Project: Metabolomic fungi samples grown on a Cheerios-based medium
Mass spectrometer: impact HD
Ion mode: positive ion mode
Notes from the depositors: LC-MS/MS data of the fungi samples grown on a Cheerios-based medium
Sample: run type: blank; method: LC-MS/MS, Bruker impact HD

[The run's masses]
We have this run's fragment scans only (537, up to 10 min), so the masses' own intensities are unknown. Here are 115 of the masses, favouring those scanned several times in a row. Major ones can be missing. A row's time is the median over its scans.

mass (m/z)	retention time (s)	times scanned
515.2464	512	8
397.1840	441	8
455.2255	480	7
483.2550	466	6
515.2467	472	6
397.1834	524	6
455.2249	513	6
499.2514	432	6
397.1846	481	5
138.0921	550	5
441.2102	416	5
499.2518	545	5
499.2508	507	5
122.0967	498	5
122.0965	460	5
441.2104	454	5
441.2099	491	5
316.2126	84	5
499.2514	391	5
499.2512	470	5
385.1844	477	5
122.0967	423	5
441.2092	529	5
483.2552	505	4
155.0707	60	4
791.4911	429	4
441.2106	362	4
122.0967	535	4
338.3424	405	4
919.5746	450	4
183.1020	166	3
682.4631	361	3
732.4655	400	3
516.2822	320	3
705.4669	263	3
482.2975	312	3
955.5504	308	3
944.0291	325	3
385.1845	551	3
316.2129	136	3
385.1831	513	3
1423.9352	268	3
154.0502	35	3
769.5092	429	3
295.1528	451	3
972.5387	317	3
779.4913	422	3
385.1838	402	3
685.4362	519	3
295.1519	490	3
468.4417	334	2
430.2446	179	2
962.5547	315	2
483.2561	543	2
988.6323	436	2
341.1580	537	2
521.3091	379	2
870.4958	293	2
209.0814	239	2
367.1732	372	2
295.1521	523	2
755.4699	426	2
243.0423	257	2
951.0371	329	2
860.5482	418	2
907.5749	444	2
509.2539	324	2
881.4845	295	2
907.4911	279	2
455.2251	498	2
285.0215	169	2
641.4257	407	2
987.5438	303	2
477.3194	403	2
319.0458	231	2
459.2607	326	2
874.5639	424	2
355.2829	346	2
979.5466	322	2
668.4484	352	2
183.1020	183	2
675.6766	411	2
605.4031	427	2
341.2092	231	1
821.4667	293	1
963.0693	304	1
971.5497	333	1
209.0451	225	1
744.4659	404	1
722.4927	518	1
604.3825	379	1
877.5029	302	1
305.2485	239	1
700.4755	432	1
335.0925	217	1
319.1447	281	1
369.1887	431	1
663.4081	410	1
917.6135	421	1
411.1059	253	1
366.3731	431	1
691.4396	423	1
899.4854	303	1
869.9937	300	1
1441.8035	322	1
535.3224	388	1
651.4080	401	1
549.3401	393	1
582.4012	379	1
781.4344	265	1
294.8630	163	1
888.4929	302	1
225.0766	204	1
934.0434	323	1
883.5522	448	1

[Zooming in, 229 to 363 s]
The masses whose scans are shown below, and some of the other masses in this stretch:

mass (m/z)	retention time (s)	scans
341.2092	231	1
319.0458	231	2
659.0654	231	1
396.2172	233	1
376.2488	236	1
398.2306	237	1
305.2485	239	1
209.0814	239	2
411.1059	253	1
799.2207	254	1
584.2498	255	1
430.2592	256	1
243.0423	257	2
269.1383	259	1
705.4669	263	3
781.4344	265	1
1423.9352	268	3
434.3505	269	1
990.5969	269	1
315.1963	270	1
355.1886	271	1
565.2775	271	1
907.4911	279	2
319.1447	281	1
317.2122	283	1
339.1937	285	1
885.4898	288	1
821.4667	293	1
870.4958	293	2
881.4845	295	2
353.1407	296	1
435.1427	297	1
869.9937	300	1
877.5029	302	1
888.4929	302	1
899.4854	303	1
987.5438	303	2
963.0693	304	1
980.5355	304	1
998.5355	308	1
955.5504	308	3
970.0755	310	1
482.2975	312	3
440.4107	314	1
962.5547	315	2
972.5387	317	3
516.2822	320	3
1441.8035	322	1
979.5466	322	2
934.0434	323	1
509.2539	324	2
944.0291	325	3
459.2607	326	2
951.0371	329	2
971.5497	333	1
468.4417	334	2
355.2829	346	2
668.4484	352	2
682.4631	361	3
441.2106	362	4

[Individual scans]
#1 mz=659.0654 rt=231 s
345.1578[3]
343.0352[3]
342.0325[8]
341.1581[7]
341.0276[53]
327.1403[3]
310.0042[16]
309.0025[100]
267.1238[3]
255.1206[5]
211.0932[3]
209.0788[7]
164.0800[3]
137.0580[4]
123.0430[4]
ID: Composition C30H20NaO16+; not identified further. Confidence 0.95.

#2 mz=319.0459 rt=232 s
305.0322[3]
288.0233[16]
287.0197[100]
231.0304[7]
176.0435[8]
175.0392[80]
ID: Tentatively Lateropyrone, COC(=O)c1oc(=O)c2c(O)c3c(=O)cc(C)oc3cc2c1O (C15H10O8, [M+H]+). Confidence 0.60. Class: Benzopyrans.
Peak assignments:
- 175.0392 C10H7O3+
- 231.0304 C12H7O5+ (loss of C3H4O3)
Ranked candidates for C15H10O8 [M+H]+:
- Lateropyrone, COC(=O)c1oc(=O)c2c(O)c3c(=O)cc(C)oc3cc2c1O 0.60
- COC(=O)c1c(C)c2c(=O)cc(O)c3c(O)oc(O)c(c1=O)c32 0.25
- not listed 0.15

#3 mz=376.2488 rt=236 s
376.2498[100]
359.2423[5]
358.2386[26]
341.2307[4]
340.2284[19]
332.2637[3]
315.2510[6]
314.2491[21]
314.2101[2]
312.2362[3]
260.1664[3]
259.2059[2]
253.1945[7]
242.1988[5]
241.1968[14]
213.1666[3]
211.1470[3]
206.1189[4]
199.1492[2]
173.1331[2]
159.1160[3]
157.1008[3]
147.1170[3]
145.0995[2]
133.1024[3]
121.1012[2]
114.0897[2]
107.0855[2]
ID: Ion C22H34NO4+, likely [M+H]+ of C22H33NO4; structure open. Confidence 0.88.
Peak assignments:
- 107.0855 C8H11+
- 121.1012 C9H13+
- 133.1024 C10H13+
- 147.1170 C11H15+
- 157.1008 C12H13+
- 159.1160 C12H15+
- 173.1331 C13H17+
- 199.1492 C15H19+
- 206.1189 C12H16NO2+
- 241.1968 C18H25+
- 253.1945 C19H25+
- 259.2059 C18H27O+
- 260.1664 C16H22NO2+
- 314.2101 C20H28NO2+ (loss of C2H6O2)
- 314.2491 C21H32NO+ (loss of CH2O3)
- 340.2284 C22H30NO2+ (loss of 2 H2O)
- 358.2386 C22H32NO3+ (loss of H2O)
- 376.2498 precursor

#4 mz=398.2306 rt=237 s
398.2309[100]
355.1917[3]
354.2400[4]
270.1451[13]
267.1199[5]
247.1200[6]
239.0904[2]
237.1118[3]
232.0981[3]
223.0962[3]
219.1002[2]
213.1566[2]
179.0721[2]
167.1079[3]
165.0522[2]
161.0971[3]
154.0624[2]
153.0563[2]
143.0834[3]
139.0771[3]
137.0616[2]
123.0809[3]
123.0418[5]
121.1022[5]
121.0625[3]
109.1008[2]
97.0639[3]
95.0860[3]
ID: Comes out with scan 3, and together they fit one molecule, C22H33NO4, as [M+H]+ there and [M+Na]+ here. So this ion is probably C22H33NNaO4+.
Peak assignments:
- 95.0860 C7H11+
- 109.1008 C8H13+
- 121.0625 C6H10NaO+
- 121.1022 C9H13+
- 123.0809 C8H11O+
- 139.0771 C8H11O2+
- 153.0563 C8H9O3+
- 154.0624 C9H9NNa+
- 161.0971 C11H13O+
- 165.0522 C7H10NaO3+
- 167.1079 C10H15O2+
- 179.0721 C10H11O3+
- 219.1002 C11H16NaO3+
- 232.0981 C13H14NO3+
- 270.1451 C15H21NNaO2+
- 354.2400 C21H33NNaO2+ (loss of CO2)
- 355.1917 C20H28NaO4+ (loss of C2H5N)
- 398.2309 precursor

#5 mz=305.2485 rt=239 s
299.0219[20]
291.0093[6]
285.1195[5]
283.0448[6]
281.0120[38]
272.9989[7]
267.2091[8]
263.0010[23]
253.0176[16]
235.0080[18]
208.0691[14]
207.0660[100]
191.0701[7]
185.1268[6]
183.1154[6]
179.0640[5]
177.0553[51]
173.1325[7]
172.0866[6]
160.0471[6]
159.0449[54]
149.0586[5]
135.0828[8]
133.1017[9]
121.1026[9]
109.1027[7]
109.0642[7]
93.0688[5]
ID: Ion formula probably C20H33O2+. Much of the strong signal is not assigned to this ion.

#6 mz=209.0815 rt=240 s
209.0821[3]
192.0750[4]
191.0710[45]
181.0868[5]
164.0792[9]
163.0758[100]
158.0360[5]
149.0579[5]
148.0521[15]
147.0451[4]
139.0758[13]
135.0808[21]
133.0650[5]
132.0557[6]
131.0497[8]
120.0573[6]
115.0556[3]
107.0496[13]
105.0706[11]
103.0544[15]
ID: Ion C11H13O4+, likely [M+H]+ of C11H12O4; structure open. Confidence 0.99. Class: Benzopyrans.
Peak assignments:
- 103.0544 C8H7+
- 105.0706 C8H9+
- 107.0496 C7H7O+
- 131.0497 C9H7O+ (loss of C2H6O3)
- 133.0650 C9H9O+ (loss of C2H4O3)
- 135.0808 C9H11O+ (loss of C2H2O3)
- 139.0758 C8H11O2+ (loss of C3H2O2)
- 163.0758 C10H11O2+ (loss of CH2O2)
- 181.0868 C10H13O3+ (loss of CO)
- 191.0710 C11H11O3+ (loss of H2O)

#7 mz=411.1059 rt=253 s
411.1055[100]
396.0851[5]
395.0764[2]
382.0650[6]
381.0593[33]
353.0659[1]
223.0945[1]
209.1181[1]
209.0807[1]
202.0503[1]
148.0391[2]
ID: Composition C20H20NaO8+; not identified further. Confidence 0.99. Class: Flavonoids.
Peak assignments:
- 381.0593 C18H14NaO8+ (loss of C2H6)
- 395.0764 C19H16NaO8+ (loss of CH4)
- 411.1055 precursor

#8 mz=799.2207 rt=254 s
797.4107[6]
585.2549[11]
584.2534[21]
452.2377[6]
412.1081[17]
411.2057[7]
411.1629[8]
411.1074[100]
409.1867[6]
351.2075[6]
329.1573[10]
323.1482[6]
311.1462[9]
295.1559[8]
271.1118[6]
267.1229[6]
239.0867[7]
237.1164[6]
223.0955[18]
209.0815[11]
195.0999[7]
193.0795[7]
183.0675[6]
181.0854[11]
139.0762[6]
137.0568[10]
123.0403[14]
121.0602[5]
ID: Composition C40H40NaO16+; not identified further. A better scan would help confirm this. Confidence 0.95.
Peak assignments:
- 139.0762 C8H11O2+
- 195.0999 C9H16NaO3+
- 239.0867 C19H11+
- 295.1559 C16H23O5+
- 411.2057 C21H31O8+
- 585.2549 C35H37O8+

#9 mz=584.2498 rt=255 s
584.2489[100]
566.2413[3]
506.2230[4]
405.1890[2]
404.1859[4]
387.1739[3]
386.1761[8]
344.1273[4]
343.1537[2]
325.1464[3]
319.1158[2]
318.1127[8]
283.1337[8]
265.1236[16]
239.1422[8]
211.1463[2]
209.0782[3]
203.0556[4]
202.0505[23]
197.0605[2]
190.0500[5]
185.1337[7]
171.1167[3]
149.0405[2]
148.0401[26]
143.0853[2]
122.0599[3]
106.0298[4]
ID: Neutral formula C31H37NO10 ([M+H]+); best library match Pyripyropene A, SMILES CC(=O)OCC1(C)C(OC(C)=O)CCC2(C)C1CC(OC(C)=O)C1(C)Oc3cc(-c4cccnc4)oc(=O)c3C(O)C21. Compound class: Steroids and steroid derivatives.
Peak assignments:
- 106.0298 C6H4NO+
- 122.0599 C7H8NO+
- 143.0853 C11H11+
- 148.0401 C8H6NO2+
- 171.1167 C13H15+
- 185.1337 C14H17+
- 190.0500 C10H8NO3+
- 197.0605 C13H9O2+
- 202.0505 C11H8NO3+
- 239.1422 C17H19O+
- 265.1236 C18H17O2+
- 283.1337 C18H19O3+
- 318.1127 C20H16NO3+
- 325.1464 C20H21O4+
- 344.1273 C22H18NO3+
- 386.1761 C25H24NO3+
- 387.1739 C29H23O+
- 404.1859 C25H26NO4+
- 506.2230 C29H32NO7+ (loss of C2H6O3)
- 566.2413 C31H36NO9+ (loss of H2O)
- 584.2489 precursor

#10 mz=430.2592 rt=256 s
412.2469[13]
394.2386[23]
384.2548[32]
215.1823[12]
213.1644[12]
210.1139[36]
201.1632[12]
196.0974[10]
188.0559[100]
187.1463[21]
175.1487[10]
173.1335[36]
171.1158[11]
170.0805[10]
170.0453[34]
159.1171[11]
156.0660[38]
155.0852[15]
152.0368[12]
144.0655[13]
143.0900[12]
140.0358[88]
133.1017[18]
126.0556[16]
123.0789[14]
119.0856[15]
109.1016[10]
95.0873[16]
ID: Ion C25H36NO5+, likely [M+H]+ of C25H35NO5; structure open. Confidence 0.95.
Peak assignments:
- 109.1016 C8H13+
- 119.0856 C9H11+
- 126.0556 C6H8NO2+
- 133.1017 C10H13+
- 140.0358 C6H6NO3+
- 144.0655 C6H10NO3+
- 155.0852 C12H11+
- 156.0660 C7H10NO3+
- 159.1171 C12H15+
- 170.0453 C7H8NO4+
- 170.0805 C8H12NO3+
- 173.1335 C13H17+
- 175.1487 C13H19+
- 188.0559 C7H10NO5+
- 196.0974 C10H14NO3+
- 201.1632 C15H21+
- 210.1139 C11H16NO3+
- 213.1644 C16H21+
- 384.2548 C24H34NO3+ (loss of CH2O2)
- 394.2386 C25H32NO3+ (loss of 2 H2O)
- 412.2469 C25H34NO4+ (loss of H2O)
Ranked candidates for C25H35NO5 [M+H]+:
- CC1=CC2CC(C)CCC2C2(C)C(=C3C(=O)C(CO)N(C)C3=O)OC(C=CC(C)O)C12 0.14
- not listed 0.86

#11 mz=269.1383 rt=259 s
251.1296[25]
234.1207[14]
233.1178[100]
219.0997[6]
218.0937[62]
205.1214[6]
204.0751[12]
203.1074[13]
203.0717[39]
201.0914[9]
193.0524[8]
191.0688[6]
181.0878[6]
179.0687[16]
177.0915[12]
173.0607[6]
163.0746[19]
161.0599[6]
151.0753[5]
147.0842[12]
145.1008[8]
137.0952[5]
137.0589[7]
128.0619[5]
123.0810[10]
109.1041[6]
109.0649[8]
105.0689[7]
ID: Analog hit: Phomalone | CCCC(=O)c1c(OC)cc(O)c(CCO)c1O | [M+H]+ | delta +14.0157 | +CH2. Likely C14H20O5, observed as [M+H]+. The link is tentative.
Peak assignments:
- 105.0689 C8H9+
- 145.1008 C11H13+
- 163.0746 C10H11O2+
- 173.0607 C11H9O2+
- 177.0915 C11H13O2+ (loss of C3H8O3)
- 181.0878 C10H13O3+ (loss of C4H8O2)
- 201.0914 C13H13O2+
- 203.0717 C12H11O3+
- 205.1214 C13H17O2+ (loss of CH2O2 + H2O)
- 233.1178 C14H17O3+ (loss of 2 H2O)
- 251.1296 C14H19O4+ (loss of H2O)

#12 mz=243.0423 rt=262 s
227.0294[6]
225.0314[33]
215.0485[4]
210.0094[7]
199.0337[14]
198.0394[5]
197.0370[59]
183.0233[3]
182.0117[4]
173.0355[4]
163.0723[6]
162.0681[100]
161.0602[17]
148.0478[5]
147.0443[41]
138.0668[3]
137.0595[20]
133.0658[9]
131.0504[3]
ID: Ion C11H12ClO4+, likely [M+H]+ of C11H11ClO4; structure open. Confidence 0.91.
Peak assignments:
- 133.0658 C9H9O+
- 147.0443 C9H7O2+ (loss of C2H5ClO2)
- 161.0602 C10H9O2+ (loss of CH3ClO2)
- 173.0355 C8H10ClO2+ (loss of C3H2O2)
- 197.0370 C10H10ClO2+ (loss of CH2O2)
- 215.0485 C10H12ClO3+ (loss of CO)
- 225.0314 C11H10ClO3+ (loss of H2O)

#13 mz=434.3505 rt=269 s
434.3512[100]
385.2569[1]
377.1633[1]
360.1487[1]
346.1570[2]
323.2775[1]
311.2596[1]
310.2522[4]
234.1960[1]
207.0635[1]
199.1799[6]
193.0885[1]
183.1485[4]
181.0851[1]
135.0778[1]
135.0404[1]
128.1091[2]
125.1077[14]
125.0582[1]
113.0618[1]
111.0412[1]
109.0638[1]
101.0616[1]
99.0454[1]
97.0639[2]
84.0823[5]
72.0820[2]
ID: Low-mass fragments fit 125.1077 C7H13N2+, 99.0454 C5H7O2+, 84.0823 C5H10N+, 72.0820 C4H10N+. Possible markers: 84.0823 (lysine or pipecolate immonium).

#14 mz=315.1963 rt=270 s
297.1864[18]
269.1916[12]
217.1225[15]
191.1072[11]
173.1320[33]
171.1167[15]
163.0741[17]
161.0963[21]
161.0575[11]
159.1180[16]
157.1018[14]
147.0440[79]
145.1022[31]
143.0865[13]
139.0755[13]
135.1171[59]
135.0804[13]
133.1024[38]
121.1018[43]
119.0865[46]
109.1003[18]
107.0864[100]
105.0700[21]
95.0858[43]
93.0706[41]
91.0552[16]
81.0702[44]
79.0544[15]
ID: Composition C20H27O3+; not identified further. Confidence 0.99.
Peak assignments:
- 79.0544 C6H7+
- 81.0702 C6H9+
- 91.0552 C7H7+
- 93.0706 C7H9+
- 95.0858 C7H11+
- 105.0700 C8H9+
- 107.0864 C8H11+
- 109.1003 C8H13+
- 119.0865 C9H11+
- 121.1018 C9H13+
- 133.1024 C10H13+
- 135.0804 C9H11O+
- 135.1171 C10H15+
- 139.0755 C8H11O2+
- 143.0865 C11H11+
- 145.1022 C11H13+
- 147.0440 C9H7O2+
- 157.1018 C12H13+
- 159.1180 C12H15+
- 161.0963 C11H13O+
- 171.1167 C13H15+
- 173.1320 C13H17+
- 191.1072 C12H15O2+
- 217.1225 C14H17O2+ (loss of C6H10O)
- 269.1916 C19H25O+ (loss of CH2O2)
- 297.1864 C20H25O2+ (loss of H2O)

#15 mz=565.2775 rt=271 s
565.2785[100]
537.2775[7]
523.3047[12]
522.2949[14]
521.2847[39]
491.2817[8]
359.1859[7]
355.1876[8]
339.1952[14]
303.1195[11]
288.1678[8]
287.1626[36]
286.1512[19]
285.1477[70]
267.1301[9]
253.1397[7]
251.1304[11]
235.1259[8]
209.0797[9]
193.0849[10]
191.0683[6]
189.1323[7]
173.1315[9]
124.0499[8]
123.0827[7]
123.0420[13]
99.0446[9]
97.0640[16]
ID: Ion formula probably C31H42NaO8+. Confidence 0.58.
Peak assignments:
- 99.0446 C5H7O2+
- 191.0683 C9H12NaO3+
- 251.1304 C14H19O4+
- 287.1626 C16H24NaO3+
- 355.1876 C20H28NaO4+
- 521.2847 C30H42NaO6+ (loss of CO2)
- 565.2785 precursor
Ranked candidates for C31H42O8 [M+Na]+:
- Calbistrin C, CC(C=CC=C(C)C(O)C(C)C(=O)OC1CC(C)C=C2C=CC(C)(O)C(C)(C(=O)CCO)C21)=CC=CC(=O)O 0.43
- not listed 0.57

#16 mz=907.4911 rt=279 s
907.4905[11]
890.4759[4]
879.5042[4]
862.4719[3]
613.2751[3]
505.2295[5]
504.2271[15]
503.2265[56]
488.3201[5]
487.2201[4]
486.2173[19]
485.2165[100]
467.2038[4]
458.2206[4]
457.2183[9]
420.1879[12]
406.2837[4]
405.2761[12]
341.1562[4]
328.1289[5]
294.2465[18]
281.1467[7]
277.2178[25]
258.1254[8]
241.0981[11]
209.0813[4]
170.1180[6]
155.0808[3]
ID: Tentatively Aselacin C, CCCCCC=CC=CC(=O)CCCCCCCC(=O)NC(CCC(N)=O)C(=O)NC1C(=O)NCCC(=O)NC(Cc2c[nH]c3ccccc23)C(=O)NC(CO)C(=O)NCC(=O)OC1C or a related isomer (C46H66N8O11, [M+H]+). Confidence 0.51. Class: Peptidomimetics.
Peak assignments:
- 170.1180 C9H16NO2+
- 241.0981 C14H13N2O2+
- 258.1254 C14H16N3O2+
- 277.2178 C18H29O2+
- 890.4759 C46H64N7O11+ (loss of NH3)
- 907.4905 precursor

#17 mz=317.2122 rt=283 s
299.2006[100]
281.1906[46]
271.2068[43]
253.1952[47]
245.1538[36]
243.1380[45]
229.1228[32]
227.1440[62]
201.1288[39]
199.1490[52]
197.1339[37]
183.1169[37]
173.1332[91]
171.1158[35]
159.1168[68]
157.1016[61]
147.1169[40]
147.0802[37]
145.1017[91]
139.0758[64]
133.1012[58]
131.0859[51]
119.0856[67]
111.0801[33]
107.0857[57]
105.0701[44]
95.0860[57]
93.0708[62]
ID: Composition C20H29O3+; not identified further. Confidence 1.00.
Peak assignments:
- 93.0708 C7H9+
- 95.0860 C7H11+
- 105.0701 C8H9+
- 107.0857 C8H11+
- 111.0801 C7H11O+
- 119.0856 C9H11+
- 131.0859 C10H11+
- 133.1012 C10H13+
- 139.0758 C8H11O2+
- 145.1017 C11H13+
- 147.0802 C10H11O+
- 147.1169 C11H15+
- 157.1016 C12H13+
- 159.1168 C12H15+
- 173.1332 C13H17+
- 183.1169 C14H15+
- 197.1339 C15H17+
- 199.1490 C15H19+
- 201.1288 C14H17O+
- 227.1440 C16H19O+ (loss of C4H10O2)
- 229.1228 C15H17O2+ (loss of C5H12O)
- 243.1380 C16H19O2+ (loss of C4H10O)
- 245.1538 C16H21O2+ (loss of C4H8O)
- 253.1952 C19H25+ (loss of CH2O2 + H2O)
- 271.2068 C19H27O+ (loss of CH2O2)
- 281.1906 C20H25O+ (loss of 2 H2O)
- 299.2006 C20H27O2+ (loss of H2O)
Ranked candidates for C20H28O3 [M+H]+:
- CC1=CCCC2(C)OC2CCC(C)=CC2OC(=O)C(C)=C2CC1 0.18
- not listed 0.82

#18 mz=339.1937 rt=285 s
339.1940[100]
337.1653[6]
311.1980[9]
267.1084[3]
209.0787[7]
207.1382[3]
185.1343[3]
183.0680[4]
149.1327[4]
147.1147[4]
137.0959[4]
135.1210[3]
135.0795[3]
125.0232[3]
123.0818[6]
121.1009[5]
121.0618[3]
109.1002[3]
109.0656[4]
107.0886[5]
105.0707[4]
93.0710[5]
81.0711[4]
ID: Composition C20H28NaO3+; not identified further. This ion alone may not settle the call. Confidence 0.98.
Peak assignments:
- 81.0711 C6H9+
- 93.0710 C7H9+
- 105.0707 C8H9+
- 109.0656 C7H9O+
- 121.0618 C6H10NaO+
- 121.1009 C9H13+
- 123.0818 C8H11O+
- 125.0232 C6H5O3+
- 135.0795 C7H12NaO+
- 137.0959 C9H13O+
- 149.1327 C11H17+
- 185.1343 C14H17+
- 207.1382 C13H19O2+
- 311.1980 C19H28NaO2+ (loss of CO)
- 339.1940 precursor

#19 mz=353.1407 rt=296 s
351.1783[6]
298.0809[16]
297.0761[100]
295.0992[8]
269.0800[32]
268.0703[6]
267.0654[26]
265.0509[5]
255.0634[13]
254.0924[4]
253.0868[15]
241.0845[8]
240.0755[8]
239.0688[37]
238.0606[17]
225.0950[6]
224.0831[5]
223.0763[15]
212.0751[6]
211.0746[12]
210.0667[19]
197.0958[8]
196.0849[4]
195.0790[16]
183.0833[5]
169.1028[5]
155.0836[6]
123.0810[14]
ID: Composition C21H21O5+; not identified further. Confidence 0.93.
Peak assignments:
- 123.0810 C8H11O+
- 169.1028 C13H13+
- 197.0958 C14H13O+
- 211.0746 C14H11O2+
- 223.0763 C15H11O2+
- 253.0868 C16H13O3+
- 265.0509 C16H9O4+ (loss of C5H12O)
- 267.0654 C16H11O4+ (loss of C5H10O)
- 269.0800 C16H13O4+ (loss of C5H8O)
- 295.0992 C18H15O4+ (loss of C3H6O)
- 297.0761 C17H13O5+ (loss of C4H8)

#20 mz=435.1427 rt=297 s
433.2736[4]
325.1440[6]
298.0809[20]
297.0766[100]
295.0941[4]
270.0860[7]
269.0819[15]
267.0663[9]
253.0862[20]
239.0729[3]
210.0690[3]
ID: Likely metal adduct ion. Confidence 0.54.

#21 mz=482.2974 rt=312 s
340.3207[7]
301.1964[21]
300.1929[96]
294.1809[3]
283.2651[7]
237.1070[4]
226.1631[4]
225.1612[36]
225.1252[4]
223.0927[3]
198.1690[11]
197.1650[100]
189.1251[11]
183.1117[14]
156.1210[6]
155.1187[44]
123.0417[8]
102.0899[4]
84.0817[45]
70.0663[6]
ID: Ion C23H40N5O6+, likely [M+H]+ of C23H39N5O6; structure open. Confidence 0.91.
Peak assignments:
- 70.0663 C4H8N+
- 84.0817 C5H10N+
- 155.1187 C8H15N2O+
- 189.1251 C8H17N2O3+
- 197.1650 C11H21N2O+
- 225.1252 C11H17N2O3+
- 225.1612 C12H21N2O2+
- 283.2651 C18H35O2+
- 300.1929 C14H26N3O4+

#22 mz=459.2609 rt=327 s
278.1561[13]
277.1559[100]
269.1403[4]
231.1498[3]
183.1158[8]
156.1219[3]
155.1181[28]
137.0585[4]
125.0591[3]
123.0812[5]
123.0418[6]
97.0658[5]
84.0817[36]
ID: Ion C24H35N4O5+, likely [M+H]+ of C24H34N4O5; structure open. Confidence 0.94.
Peak assignments:
- 84.0817 C5H10N+
- 97.0658 C6H9O+
- 123.0812 C8H11O+
- 155.1181 C8H15N2O+
- 277.1559 C15H21N2O3+
- 278.1561 C19H20NO+

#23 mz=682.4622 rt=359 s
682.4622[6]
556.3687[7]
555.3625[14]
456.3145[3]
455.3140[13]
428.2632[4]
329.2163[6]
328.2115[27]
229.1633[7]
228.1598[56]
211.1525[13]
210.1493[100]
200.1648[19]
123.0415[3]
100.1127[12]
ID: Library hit: Enniatin A; C36H63N3O9; [M+H]+; CCC(C)C1C(=O)OC(C(C)C)C(=O)N(C)C(C(C)CC)C(=O)OC(C(C)C)C(=O)N(C)C(C(C)CC)C(=O)OC(C(C)C)C(=O)N1C. Regioisomers cannot be ruled out by MS2. Compound class: Peptidomimetics.
Peak assignments:
- 100.1127 C6H14N+
- 200.1648 C11H22NO2+
- 210.1493 C12H20NO2+
- 228.1598 C12H22NO3+
- 455.3140 C24H43N2O6+
- 555.3625 C29H51N2O8+
- 682.4622 precursor

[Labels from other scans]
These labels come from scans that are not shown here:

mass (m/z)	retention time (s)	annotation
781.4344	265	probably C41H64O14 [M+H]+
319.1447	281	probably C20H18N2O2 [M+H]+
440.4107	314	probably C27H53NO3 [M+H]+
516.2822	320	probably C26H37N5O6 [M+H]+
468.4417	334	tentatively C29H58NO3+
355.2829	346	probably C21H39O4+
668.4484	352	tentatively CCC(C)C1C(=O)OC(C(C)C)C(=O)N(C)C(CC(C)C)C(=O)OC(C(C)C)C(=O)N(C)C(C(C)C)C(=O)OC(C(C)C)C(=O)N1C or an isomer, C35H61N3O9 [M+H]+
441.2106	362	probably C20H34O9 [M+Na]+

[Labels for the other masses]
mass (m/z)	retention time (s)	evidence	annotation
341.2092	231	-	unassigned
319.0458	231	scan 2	tentatively Lateropyrone, C15H10O8 [M+H]+
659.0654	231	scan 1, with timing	probably [2M+Na]+ of the molecule that gives 319.0458 (tentatively Lateropyrone)
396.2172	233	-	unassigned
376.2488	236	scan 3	probably C22H33NO4 [M+H]+
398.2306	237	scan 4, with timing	probably [M+Na]+ of the molecule that gives 376.2488 (C22H33NO4)
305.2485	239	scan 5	tentatively C20H33O2+ (the spectrum may be mixed)
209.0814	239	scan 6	probably C11H12O4 [M+H]+
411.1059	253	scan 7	C20H20NaO8+
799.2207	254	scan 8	probably C40H40NaO16+
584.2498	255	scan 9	putatively Pyripyropene A, C31H37NO10 [M+H]+
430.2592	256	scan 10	probably C25H35NO5 [M+H]+
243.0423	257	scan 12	probably C11H11ClO4 [M+H]+
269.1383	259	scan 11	probably C14H20O5 [M+H]+
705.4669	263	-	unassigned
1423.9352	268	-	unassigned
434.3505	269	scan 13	unassigned
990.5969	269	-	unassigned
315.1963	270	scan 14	C20H27O3+
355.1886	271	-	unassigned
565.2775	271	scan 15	tentatively C31H42NaO8+
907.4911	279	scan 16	tentatively Aselacin C or an isomer, C46H66N8O11 [M+H]+
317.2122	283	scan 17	C20H29O3+
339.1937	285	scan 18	probably C20H28NaO3+
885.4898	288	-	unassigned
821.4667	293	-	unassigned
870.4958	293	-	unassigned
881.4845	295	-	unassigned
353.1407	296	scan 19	C21H21O5+
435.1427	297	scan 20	probably a metal adduct ion
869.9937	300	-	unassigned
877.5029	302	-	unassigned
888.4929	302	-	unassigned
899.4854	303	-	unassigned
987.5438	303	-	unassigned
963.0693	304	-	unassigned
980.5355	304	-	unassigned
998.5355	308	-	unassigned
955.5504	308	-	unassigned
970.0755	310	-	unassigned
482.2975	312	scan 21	probably C23H39N5O6 [M+H]+
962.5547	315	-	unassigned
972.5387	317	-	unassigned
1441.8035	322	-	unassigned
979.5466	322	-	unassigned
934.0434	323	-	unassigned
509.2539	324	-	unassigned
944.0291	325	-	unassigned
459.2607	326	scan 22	probably C24H34N4O5 [M+H]+
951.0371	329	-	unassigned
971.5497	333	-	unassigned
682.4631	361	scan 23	putatively Enniatin A or an isomer, C36H63N3O9 [M+H]+

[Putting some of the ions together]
- At 231 s, 2 masses probably come from one molecule, tentatively Lateropyrone (C15H10O8): 319.0458 [M+H]+ and 659.0654 [2M+Na]+.
- At 236 s, 2 masses probably come from one molecule, C22H33NO4: 376.2488 [M+H]+ and 398.2306 [M+Na]+.